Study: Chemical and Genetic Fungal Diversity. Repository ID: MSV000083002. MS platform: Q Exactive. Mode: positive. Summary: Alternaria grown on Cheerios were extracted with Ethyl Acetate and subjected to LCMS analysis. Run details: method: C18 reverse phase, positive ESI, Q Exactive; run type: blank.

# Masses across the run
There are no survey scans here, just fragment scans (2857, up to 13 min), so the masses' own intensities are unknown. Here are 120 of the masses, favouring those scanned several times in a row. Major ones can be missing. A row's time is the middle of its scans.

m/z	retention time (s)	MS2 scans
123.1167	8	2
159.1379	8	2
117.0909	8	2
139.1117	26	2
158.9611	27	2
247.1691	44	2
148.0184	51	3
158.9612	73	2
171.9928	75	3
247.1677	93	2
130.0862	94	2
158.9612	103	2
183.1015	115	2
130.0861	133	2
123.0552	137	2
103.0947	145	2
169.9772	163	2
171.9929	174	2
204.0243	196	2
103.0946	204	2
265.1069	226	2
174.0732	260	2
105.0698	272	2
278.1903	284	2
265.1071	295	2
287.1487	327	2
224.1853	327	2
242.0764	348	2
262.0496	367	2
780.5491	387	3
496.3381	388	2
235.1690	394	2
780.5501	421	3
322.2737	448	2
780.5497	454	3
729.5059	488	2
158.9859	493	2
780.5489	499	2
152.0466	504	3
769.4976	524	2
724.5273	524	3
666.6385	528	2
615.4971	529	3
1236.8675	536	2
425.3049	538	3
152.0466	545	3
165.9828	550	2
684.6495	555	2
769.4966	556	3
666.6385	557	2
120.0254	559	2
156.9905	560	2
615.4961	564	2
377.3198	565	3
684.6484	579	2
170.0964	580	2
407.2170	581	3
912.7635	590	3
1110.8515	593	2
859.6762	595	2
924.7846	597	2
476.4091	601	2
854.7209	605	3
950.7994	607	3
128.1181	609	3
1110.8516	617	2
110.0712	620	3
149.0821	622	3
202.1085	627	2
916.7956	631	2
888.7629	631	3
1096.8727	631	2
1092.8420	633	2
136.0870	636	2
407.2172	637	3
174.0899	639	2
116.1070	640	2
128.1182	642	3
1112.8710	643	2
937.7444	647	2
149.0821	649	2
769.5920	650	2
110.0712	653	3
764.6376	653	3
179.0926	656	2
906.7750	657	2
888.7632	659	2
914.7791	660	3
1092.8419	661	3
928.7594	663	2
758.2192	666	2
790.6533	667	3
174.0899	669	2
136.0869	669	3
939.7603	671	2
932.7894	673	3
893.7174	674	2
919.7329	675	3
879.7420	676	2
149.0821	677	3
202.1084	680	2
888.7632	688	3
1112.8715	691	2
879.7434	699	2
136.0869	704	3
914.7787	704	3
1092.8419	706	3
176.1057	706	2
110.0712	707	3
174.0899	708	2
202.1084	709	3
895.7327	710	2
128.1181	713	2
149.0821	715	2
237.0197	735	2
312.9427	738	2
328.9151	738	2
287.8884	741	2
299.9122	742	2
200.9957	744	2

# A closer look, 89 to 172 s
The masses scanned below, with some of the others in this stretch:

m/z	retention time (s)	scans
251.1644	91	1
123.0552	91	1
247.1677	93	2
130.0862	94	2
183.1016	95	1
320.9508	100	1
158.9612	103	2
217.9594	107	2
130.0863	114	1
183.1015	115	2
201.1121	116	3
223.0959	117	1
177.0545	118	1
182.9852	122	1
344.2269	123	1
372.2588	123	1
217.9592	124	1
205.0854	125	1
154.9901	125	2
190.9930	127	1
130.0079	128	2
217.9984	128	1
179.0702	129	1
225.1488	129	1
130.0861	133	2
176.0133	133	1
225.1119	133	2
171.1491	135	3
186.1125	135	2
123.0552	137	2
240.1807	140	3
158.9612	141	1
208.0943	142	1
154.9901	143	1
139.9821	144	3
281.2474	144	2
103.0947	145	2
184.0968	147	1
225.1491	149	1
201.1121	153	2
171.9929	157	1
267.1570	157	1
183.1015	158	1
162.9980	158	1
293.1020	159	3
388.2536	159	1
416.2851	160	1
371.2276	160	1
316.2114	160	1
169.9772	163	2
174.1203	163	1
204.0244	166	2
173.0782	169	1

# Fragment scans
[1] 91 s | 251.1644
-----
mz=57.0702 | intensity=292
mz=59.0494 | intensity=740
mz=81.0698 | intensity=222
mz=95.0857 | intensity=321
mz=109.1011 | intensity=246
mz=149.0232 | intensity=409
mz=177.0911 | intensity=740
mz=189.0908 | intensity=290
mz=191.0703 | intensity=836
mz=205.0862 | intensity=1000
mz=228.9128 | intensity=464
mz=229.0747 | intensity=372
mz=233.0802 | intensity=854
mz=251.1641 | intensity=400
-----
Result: Tentative composition C15H23O3+. Much of the strong signal is not assigned to this ion.

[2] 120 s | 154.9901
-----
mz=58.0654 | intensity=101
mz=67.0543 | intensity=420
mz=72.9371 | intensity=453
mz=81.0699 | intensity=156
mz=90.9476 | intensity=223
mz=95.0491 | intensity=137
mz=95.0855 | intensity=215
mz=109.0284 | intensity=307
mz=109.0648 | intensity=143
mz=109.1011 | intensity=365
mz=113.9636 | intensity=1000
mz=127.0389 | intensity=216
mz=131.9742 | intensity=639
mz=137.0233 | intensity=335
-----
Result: Reads as iron adduct ion (FeC4H7N2O+).

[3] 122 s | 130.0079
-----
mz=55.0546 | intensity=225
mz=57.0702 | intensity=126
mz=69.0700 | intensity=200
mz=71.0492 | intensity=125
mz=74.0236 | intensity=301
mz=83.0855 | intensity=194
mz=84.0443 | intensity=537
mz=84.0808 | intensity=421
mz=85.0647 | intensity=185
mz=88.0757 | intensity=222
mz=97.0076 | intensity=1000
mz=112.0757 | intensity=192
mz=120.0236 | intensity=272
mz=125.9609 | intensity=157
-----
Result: No confident formula. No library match.

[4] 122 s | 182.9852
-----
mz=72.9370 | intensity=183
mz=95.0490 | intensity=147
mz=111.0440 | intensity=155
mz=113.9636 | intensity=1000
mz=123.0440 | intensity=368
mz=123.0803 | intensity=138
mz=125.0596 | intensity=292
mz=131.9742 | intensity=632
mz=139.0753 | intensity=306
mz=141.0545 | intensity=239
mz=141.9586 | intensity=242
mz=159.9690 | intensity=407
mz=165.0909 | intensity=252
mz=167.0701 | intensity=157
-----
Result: Reads as iron adduct ion (FeC5H7N2O2+).

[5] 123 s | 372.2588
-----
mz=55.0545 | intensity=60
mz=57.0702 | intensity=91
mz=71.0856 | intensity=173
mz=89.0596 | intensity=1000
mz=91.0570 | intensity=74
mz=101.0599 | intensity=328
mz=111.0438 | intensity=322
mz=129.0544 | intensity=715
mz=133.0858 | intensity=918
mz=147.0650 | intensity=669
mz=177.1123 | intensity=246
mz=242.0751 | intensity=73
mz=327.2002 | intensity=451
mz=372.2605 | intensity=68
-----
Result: Tentative composition C16H38NO8+. The call may need more than this one scan.
Possible structures for C16H34O8 [M+NH4]+ (probability):
CCOCCOCCOCCOCCOCCOCCOCCO, p=0.45
not listed, p=0.55
Assigned peaks:
m/z 372.2605 precursor
m/z 327.2002 C14H31O8+ (loss of C2H7N)
m/z 177.1123 C8H17O4+
m/z 147.0650 C6H11O4+
m/z 133.0858 C6H13O3+
m/z 129.0544 C6H9O3+
m/z 111.0438 C6H7O2+
m/z 101.0599 C5H9O2+
m/z 89.0596 C4H9O2+
m/z 71.0856 C5H11+
m/z 57.0702 C4H9+
m/z 55.0545 C4H7+

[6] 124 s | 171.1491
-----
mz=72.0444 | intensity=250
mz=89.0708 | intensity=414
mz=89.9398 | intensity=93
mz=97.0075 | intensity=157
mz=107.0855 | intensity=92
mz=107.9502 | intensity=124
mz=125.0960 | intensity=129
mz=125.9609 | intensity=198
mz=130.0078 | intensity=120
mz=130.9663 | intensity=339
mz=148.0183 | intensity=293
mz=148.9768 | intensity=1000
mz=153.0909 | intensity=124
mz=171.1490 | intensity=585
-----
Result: Composition C9H19N2O+; not identified further. A better scan would help confirm this. Much of the strong signal is not assigned to this ion.

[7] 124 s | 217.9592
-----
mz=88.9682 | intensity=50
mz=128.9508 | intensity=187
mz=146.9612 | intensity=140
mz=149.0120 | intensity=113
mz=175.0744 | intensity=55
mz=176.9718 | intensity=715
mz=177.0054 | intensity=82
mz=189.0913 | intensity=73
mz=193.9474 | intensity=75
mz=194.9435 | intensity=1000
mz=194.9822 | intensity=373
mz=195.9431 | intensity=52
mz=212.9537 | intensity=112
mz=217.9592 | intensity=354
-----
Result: Likely inorganic or metal-containing ion.

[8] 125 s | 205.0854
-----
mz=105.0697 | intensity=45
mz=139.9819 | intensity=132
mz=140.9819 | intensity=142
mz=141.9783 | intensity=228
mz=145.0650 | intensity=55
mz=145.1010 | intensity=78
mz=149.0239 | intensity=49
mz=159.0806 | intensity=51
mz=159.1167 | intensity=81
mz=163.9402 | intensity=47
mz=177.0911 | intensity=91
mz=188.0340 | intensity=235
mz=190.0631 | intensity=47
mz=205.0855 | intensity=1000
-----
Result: Composition C12H13O3+; not identified further. A better scan would help confirm this.

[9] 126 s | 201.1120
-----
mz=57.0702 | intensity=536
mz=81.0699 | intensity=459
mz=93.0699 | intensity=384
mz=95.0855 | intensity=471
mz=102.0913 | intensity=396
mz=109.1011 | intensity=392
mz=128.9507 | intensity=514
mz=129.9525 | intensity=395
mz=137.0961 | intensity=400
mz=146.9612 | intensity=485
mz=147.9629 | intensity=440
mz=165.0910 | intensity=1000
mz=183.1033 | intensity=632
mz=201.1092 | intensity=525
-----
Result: Likely formula C10H16O4 ([M+H]+, ion C10H17O4+).

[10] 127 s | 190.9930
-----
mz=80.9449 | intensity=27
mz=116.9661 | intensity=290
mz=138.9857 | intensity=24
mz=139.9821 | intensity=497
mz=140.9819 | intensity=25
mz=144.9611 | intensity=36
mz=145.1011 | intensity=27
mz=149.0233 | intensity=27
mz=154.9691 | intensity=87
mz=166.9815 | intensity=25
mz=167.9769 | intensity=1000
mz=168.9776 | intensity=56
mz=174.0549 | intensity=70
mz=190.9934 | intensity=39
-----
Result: Likely inorganic or metal-containing ion.

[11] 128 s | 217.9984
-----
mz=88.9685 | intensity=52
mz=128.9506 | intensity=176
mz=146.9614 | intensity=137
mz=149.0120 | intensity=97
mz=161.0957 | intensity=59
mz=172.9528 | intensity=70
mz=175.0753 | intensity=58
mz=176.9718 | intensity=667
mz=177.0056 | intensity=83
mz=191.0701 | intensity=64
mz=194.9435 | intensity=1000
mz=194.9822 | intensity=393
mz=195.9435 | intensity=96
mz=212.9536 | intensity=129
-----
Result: Reads as iron adduct ion (FeC5H10N2O4+).

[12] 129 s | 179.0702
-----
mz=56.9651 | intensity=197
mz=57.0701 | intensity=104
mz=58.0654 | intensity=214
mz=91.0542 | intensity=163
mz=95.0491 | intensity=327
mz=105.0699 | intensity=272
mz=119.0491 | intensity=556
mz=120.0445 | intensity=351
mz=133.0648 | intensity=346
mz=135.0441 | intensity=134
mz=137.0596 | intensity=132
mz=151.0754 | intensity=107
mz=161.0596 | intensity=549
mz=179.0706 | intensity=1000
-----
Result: Likely formula C10H10O3 ([M+H]+, ion C10H11O3+).
Assigned peaks:
m/z 179.0706 precursor
m/z 161.0596 C10H9O2+ (loss of H2O)
m/z 151.0754 C9H11O2+ (loss of CO)
m/z 137.0596 C8H9O2+ (loss of C2H2O)
m/z 135.0441 C8H7O2+ (loss of C2H4O)
m/z 133.0648 C9H9O+ (loss of CH2O2)
m/z 119.0491 C8H7O+ (loss of C2H4O2)
m/z 105.0699 C8H9+ (loss of C2H2O3)
m/z 95.0491 C6H7O+ (loss of C4H4O2)
m/z 91.0542 C7H7+ (loss of C3H4O3)

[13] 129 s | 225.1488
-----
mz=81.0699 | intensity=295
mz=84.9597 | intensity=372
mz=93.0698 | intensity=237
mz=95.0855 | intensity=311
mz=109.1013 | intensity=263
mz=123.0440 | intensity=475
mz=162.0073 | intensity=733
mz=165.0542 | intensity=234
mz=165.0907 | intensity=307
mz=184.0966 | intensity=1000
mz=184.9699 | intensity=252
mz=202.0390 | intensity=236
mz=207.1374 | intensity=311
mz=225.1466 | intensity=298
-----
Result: Tentative composition C13H21O3+.
Assigned peaks:
m/z 225.1466 precursor
m/z 207.1374 C13H19O2+ (loss of H2O)
m/z 165.0907 C10H13O2+ (loss of C3H8O)
m/z 123.0440 C7H7O2+
m/z 109.1013 C8H13+
m/z 95.0855 C7H11+
m/z 93.0698 C7H9+
m/z 81.0699 C6H9+

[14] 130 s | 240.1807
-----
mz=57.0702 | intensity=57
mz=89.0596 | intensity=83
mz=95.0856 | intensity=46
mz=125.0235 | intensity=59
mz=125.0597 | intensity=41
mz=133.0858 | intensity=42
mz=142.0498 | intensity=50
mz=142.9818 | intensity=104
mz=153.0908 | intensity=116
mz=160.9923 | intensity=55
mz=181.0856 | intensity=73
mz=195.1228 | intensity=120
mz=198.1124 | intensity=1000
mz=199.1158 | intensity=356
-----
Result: Tentative composition C10H26NO5+. A better scan would help confirm this. Much of the strong signal is not assigned to this ion.

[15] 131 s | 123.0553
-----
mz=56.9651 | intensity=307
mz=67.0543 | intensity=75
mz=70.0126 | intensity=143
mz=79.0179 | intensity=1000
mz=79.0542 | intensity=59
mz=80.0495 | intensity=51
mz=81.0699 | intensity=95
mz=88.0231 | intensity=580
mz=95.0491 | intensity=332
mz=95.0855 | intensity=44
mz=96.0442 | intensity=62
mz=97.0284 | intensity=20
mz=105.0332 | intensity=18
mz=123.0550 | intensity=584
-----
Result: [M+H]+ of C6H6N2O, probably Nicotinamide, NC(=O)c1cccnc1.

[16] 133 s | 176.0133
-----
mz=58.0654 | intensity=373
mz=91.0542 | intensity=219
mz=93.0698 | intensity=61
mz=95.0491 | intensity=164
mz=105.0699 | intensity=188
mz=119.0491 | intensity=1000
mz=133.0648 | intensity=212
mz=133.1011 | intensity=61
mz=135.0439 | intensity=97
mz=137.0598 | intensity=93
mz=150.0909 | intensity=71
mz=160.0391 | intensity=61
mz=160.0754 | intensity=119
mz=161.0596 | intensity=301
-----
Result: No confident formula. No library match.

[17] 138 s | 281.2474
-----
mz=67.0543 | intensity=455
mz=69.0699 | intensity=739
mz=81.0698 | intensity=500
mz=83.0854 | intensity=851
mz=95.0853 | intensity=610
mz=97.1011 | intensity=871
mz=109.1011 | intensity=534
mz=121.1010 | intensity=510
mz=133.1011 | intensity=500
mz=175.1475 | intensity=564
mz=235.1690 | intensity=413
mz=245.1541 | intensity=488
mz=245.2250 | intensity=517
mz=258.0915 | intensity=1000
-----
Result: Composition C18H33O2+; not identified further.
Assigned peaks:
m/z 133.1011 C10H13+
m/z 121.1010 C9H13+
m/z 109.1011 C8H13+
m/z 97.1011 C7H13+
m/z 95.0853 C7H11+
m/z 83.0854 C6H11+
m/z 81.0698 C6H9+
m/z 69.0699 C5H9+
m/z 67.0543 C5H7+

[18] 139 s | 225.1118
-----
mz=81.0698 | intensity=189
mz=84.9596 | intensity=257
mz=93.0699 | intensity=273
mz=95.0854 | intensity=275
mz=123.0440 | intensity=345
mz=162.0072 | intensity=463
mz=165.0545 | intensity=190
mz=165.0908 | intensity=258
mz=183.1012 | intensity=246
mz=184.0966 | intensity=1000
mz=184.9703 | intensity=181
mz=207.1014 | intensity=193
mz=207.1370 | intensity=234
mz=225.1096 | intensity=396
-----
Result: Likely formula C12H16O4 ([M+H]+, ion C12H17O4+).
Assigned peaks:
m/z 225.1096 precursor
m/z 207.1014 C12H15O3+ (loss of H2O)
m/z 183.1012 C10H15O3+ (loss of C2H2O)
m/z 165.0908 C10H13O2+ (loss of C2H4O2)
m/z 165.0545 C9H9O3+ (loss of C3H8O)
m/z 123.0440 C7H7O2+
m/z 95.0854 C7H11+
m/z 93.0699 C7H9+
m/z 81.0698 C6H9+

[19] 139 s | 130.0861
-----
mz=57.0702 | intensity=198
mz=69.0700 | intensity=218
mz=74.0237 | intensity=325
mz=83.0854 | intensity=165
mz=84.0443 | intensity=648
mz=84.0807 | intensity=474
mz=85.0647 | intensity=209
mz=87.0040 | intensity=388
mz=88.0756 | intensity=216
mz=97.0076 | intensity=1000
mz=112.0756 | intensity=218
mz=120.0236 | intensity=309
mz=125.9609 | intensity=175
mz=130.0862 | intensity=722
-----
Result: Composition C6H12NO2+; not identified further.
Assigned peaks:
m/z 130.0862 precursor
m/z 112.0756 C6H10NO+ (loss of H2O)
m/z 88.0756 C4H10NO+ (loss of C2H2O)
m/z 85.0647 C5H9O+ (loss of CH3NO)
m/z 84.0807 C5H10N+ (loss of CH2O2)
m/z 84.0443 C4H6NO+ (loss of C2H6O)
m/z 74.0237 C2H4NO2+ (loss of C4H8)
m/z 69.0700 C5H9+ (loss of CH3NO2)
m/z 57.0702 C4H9+ (loss of C2H3NO2)

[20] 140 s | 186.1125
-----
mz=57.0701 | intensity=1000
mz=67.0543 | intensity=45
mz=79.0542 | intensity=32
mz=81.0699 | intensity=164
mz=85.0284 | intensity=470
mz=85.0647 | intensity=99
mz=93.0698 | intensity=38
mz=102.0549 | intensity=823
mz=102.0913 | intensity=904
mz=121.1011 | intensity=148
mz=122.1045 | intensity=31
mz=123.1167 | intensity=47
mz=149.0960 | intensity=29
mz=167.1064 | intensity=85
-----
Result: Likely formula C9H15NO3 ([M+H]+, ion C9H16NO3+).
Possible structures for C9H15NO3 [M+H]+ (probability):
CC(=O)CC(=O)NC(=O)CC(C)C (in silico), p=0.07
2-methyl-N-(3-oxobutanoyl)butanamide, CCC(C)C(=O)NC(=O)CC(C)=O, p=0.06
N-(3-oxobutanoyl)pentanamide, CCCCC(=O)NC(=O)CC(C)=O, p=0.04
not listed, p=0.83
Assigned peaks:
m/z 102.0913 C5H12NO+ (loss of C4H4O2)
m/z 102.0549 C4H8NO2+ (loss of C5H8O)
m/z 85.0647 C5H9O+
m/z 85.0284 C4H5O2+
m/z 81.0699 C6H9+
m/z 67.0543 C5H7+
m/z 57.0701 C4H9+

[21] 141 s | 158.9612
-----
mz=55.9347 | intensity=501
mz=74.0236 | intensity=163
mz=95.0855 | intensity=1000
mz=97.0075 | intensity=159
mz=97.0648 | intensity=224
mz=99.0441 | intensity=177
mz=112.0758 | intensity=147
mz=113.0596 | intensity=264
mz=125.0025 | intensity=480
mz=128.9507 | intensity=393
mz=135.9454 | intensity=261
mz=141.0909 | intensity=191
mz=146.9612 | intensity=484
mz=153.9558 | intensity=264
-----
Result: Reads as iron adduct ion (FeC3H5NO3+).

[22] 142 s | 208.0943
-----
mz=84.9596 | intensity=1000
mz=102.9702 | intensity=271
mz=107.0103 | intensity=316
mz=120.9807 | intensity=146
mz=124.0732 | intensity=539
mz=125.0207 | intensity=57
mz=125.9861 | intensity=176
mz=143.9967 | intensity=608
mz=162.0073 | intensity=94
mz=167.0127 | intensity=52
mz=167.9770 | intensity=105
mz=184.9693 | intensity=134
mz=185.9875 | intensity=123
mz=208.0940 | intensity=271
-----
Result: Tentative composition C9H15NNaO3+. This ion alone may not settle the call. Much of the strong signal is not assigned to this ion.

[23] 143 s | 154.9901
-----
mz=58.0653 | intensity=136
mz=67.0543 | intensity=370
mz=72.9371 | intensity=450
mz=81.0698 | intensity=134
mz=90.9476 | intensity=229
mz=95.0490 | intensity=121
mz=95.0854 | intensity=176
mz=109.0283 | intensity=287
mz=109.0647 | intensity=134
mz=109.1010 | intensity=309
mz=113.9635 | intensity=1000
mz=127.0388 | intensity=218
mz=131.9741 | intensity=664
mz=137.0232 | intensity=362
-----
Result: Reads as iron adduct ion (FeC4H7N2O+).

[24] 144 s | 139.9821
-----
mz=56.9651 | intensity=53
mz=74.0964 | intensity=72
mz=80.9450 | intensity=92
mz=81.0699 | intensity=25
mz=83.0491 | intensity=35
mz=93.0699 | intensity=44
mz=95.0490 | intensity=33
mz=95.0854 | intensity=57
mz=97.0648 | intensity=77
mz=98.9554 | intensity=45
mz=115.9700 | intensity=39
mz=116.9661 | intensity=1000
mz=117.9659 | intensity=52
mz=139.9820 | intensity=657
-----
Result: No confident formula. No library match.

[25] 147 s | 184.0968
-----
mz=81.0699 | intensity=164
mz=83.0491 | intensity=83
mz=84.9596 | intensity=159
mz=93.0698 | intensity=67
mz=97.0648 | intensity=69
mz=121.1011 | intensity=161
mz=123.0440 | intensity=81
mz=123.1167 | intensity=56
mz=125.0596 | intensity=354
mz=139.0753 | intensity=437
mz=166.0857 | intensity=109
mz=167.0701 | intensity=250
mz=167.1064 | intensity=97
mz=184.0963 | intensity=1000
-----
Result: Composition C9H14NO3+; not identified further.
Assigned peaks:
m/z 184.0963 precursor
m/z 167.0701 C9H11O3+ (loss of NH3)
m/z 166.0857 C9H12NO2+ (loss of H2O)
m/z 139.0753 C8H11O2+ (loss of CH3NO)
m/z 125.0596 C7H9O2+ (loss of C2H5NO)
m/z 123.0440 C7H7O2+ (loss of C2H7NO)
m/z 97.0648 C6H9O+ (loss of C3H5NO2)
m/z 93.0698 C7H9+ (loss of C2H5NO3)
m/z 83.0491 C5H7O+
m/z 81.0699 C6H9+

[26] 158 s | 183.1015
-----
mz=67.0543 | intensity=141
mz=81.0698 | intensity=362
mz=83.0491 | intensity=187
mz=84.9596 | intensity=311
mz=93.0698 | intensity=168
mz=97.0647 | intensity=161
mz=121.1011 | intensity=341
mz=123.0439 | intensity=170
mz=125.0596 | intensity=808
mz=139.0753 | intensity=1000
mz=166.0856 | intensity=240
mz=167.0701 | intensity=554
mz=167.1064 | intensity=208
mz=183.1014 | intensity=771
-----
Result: Composition C10H15O3+; not identified further.
Assigned peaks:
m/z 183.1014 precursor
m/z 167.0701 C9H11O3+ (loss of CH4)
m/z 139.0753 C8H11O2+ (loss of C2H4O)
m/z 125.0596 C7H9O2+ (loss of C3H6O)
m/z 123.0439 C7H7O2+ (loss of C3H8O)
m/z 121.1011 C9H13+ (loss of CH2O3)
m/z 97.0647 C6H9O+ (loss of C4H6O2)
m/z 93.0698 C7H9+ (loss of C3H6O3)
m/z 83.0491 C5H7O+
m/z 81.0698 C6H9+
m/z 67.0543 C5H7+

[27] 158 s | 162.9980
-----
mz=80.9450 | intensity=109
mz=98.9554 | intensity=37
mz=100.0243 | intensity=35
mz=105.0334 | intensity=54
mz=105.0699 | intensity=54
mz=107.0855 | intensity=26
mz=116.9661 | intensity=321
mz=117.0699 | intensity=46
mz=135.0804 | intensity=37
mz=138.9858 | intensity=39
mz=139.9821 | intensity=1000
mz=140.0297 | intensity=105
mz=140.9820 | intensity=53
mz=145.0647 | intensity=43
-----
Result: Likely inorganic or metal-containing ion. A better scan would help confirm this.

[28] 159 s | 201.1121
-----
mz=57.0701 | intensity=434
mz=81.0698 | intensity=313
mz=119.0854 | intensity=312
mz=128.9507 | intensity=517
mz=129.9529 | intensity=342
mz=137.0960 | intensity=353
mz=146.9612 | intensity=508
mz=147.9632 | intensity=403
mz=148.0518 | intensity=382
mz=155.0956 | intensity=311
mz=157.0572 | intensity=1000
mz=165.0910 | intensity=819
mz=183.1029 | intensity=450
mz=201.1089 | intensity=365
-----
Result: Likely formula C10H16O4 ([M+H]+, ion C10H17O4+).

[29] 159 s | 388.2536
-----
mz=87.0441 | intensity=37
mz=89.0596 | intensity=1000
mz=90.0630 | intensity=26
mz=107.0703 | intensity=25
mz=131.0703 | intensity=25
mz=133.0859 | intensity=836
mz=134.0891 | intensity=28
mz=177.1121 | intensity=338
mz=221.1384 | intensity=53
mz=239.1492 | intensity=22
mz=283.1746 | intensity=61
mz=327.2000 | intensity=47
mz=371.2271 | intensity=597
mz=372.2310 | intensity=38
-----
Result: [M+NH4]+ of C16H34O9: Octaethylene glycol, OCCOCCOCCOCCOCCOCCOCCOCCO. Class: Organooxygen compounds.
Possible structures for C16H34O9 [M+NH4]+ (probability):
Octaethylene glycol, OCCOCCOCCOCCOCCOCCOCCOCCO, p=0.92
not listed, p=0.08
Assigned peaks:
m/z 371.2271 C16H35O9+ (loss of NH3)
m/z 327.2000 C14H31O8+ (loss of C2H7NO)
m/z 283.1746 C12H27O7+
m/z 177.1121 C8H17O4+
m/z 133.0859 C6H13O3+
m/z 89.0596 C4H9O2+

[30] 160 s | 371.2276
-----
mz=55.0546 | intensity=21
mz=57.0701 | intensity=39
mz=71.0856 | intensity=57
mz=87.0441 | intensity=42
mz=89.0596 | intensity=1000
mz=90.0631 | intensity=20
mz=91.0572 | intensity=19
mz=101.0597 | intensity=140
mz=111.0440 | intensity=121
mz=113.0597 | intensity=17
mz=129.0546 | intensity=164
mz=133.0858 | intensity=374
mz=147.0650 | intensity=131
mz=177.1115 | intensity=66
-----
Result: Appears at about the same time as scan 29, and the two masses fit one molecule, C16H34O9, as [M+NH4]+ there and [M+H]+ here. [M+H]+ of C16H34O9, probably Octaethylene glycol, OCCOCCOCCOCCOCCOCCOCCOCCO.
Possible structures for C16H34O9 [M+H]+ (probability):
Octaethylene glycol, OCCOCCOCCOCCOCCOCCOCCOCCO, p=0.85
not listed, p=0.15
Assigned peaks:
m/z 177.1115 C8H17O4+
m/z 147.0650 C6H11O4+
m/z 133.0858 C6H13O3+
m/z 129.0546 C6H9O3+
m/z 111.0440 C6H7O2+
m/z 101.0597 C5H9O2+
m/z 89.0596 C4H9O2+
m/z 87.0441 C4H7O2+
m/z 71.0856 C5H11+

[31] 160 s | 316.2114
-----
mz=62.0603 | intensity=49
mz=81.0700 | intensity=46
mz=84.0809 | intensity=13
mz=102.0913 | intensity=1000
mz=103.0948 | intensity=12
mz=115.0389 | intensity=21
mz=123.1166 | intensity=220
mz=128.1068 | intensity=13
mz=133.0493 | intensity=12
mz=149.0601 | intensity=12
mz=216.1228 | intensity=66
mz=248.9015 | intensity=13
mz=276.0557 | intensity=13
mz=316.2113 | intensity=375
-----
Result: Likely formula C16H29NO5 ([M+H]+, ion C16H30NO5+). Class: Fatty Acyls.
Possible structures for C16H29NO5 [M+H]+ (probability):
COC(=O)CCC(=O)OCCN1C(C)(C)CC(O)CC1(C)C, p=0.11
CC1(C)CC(OC(=O)CCCC(=O)O)CC(C)(C)N1CCO (in silico), p=0.03
COC(=O)CCC(=O)OC1CC(C)(C)N(CCO)C(C)(C)C1 (in silico), p=0.03
not listed, p=0.83
Assigned peaks:
m/z 316.2113 precursor
m/z 216.1228 C10H18NO4+
m/z 123.1166 C9H15+
m/z 102.0913 C5H12NO+
m/z 81.0700 C6H9+
m/z 62.0603 C2H8NO+

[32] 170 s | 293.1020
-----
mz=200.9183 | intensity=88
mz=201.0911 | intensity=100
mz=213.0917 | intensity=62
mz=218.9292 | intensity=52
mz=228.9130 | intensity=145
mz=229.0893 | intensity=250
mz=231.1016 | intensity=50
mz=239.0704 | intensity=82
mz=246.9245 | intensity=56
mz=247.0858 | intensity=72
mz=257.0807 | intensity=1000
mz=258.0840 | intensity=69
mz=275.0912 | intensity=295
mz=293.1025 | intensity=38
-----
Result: [M+H]+ of C15H16O6, probably Altenuene, COc1cc(O)c2c(c1)C1=CC(O)C(O)CC1(C)OC2=O.
Possible structures for C15H16O6 [M+H]+ (probability):
Altenuene, COc1cc(O)c2c(c1)C1=CC(O)C(O)CC1(C)OC2=O, p=0.80
not listed, p=0.20
Assigned peaks:
m/z 293.1025 precursor
m/z 275.0912 C15H15O5+ (loss of H2O)
m/z 257.0807 C15H13O4+ (loss of 2 H2O)
m/z 239.0704 C15H11O3+ (loss of 3 H2O)
m/z 231.1016 C14H15O3+ (loss of CH2O3)
m/z 213.0917 C14H13O2+ (loss of CH4O4)
m/z 201.0911 C13H13O2+ (loss of C2H4O4)

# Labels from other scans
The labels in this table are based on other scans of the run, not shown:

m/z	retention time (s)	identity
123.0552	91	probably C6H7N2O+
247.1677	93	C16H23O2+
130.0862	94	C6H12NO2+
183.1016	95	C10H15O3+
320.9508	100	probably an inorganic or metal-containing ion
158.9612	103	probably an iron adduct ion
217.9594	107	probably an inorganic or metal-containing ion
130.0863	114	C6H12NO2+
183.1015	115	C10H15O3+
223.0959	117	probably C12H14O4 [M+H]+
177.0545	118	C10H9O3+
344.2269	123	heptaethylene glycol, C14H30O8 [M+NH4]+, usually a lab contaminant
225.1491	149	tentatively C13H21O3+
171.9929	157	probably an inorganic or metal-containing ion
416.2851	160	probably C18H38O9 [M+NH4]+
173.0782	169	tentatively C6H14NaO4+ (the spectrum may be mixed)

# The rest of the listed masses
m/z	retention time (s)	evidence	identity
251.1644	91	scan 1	tentatively C15H23O3+ (the spectrum may be mixed)
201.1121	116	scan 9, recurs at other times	probably C10H16O4 [M+H]+ (perhaps background, or a peak's tail)
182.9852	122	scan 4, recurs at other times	probably an iron adduct ion (perhaps background, or a peak's tail)
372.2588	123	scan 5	tentatively C16H38NO8+
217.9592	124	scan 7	probably an inorganic or metal-containing ion
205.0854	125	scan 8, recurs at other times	probably C12H13O3+ (perhaps background, or a peak's tail)
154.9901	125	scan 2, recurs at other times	probably an iron adduct ion (perhaps background, or a peak's tail)
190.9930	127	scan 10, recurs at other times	probably an inorganic or metal-containing ion (perhaps background, or a peak's tail)
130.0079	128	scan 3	no label
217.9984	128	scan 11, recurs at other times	probably an iron adduct ion (perhaps background, or a peak's tail)
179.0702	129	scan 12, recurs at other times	probably C10H10O3 [M+H]+ (perhaps background, or a peak's tail)
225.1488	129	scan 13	tentatively C13H21O3+
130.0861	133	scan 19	C6H12NO2+
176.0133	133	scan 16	no label
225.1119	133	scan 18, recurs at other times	probably C12H16O4 [M+H]+ (perhaps background, or a peak's tail)
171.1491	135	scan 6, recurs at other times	probably C9H19N2O+ (the spectrum may be mixed) (perhaps background, or a peak's tail)
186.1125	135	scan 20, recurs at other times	probably C9H15NO3 [M+H]+ (perhaps background, or a peak's tail)
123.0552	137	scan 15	likely Nicotinamide, C6H6N2O [M+H]+
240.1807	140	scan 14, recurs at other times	tentatively C10H26NO5+ (the spectrum may be mixed) (perhaps background, or a peak's tail)
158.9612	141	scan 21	probably an iron adduct ion
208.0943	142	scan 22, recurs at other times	tentatively C9H15NNaO3+ (the spectrum may be mixed) (perhaps background, or a peak's tail)
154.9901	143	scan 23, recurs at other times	probably an iron adduct ion (perhaps background, or a peak's tail)
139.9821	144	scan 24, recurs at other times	no label (perhaps background, or a peak's tail)
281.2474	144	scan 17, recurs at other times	C18H33O2+ (perhaps background, or a peak's tail)
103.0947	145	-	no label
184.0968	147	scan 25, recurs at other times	C9H14NO3+ (perhaps background, or a peak's tail)
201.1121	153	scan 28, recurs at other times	probably C10H16O4 [M+H]+ (perhaps background, or a peak's tail)
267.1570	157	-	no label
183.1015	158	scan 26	C10H15O3+
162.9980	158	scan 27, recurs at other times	probably an inorganic or metal-containing ion (perhaps background, or a peak's tail)
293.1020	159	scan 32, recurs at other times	likely Altenuene, C15H16O6 [M+H]+ (perhaps background, or a peak's tail)
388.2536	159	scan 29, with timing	probably [M+NH4]+ of the molecule that gives 371.2276 (likely Octaethylene glycol), usually a lab contaminant
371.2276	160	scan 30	likely Octaethylene glycol, C16H34O9 [M+H]+, usually a lab contaminant
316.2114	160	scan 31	probably C16H29NO5 [M+H]+
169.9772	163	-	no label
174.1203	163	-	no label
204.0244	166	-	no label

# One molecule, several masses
- At 160 s, 2 masses probably come from one molecule, likely Octaethylene glycol (C16H34O9), usually a lab contaminant: 371.2276 [M+H]+ and 388.2536 [M+NH4]+.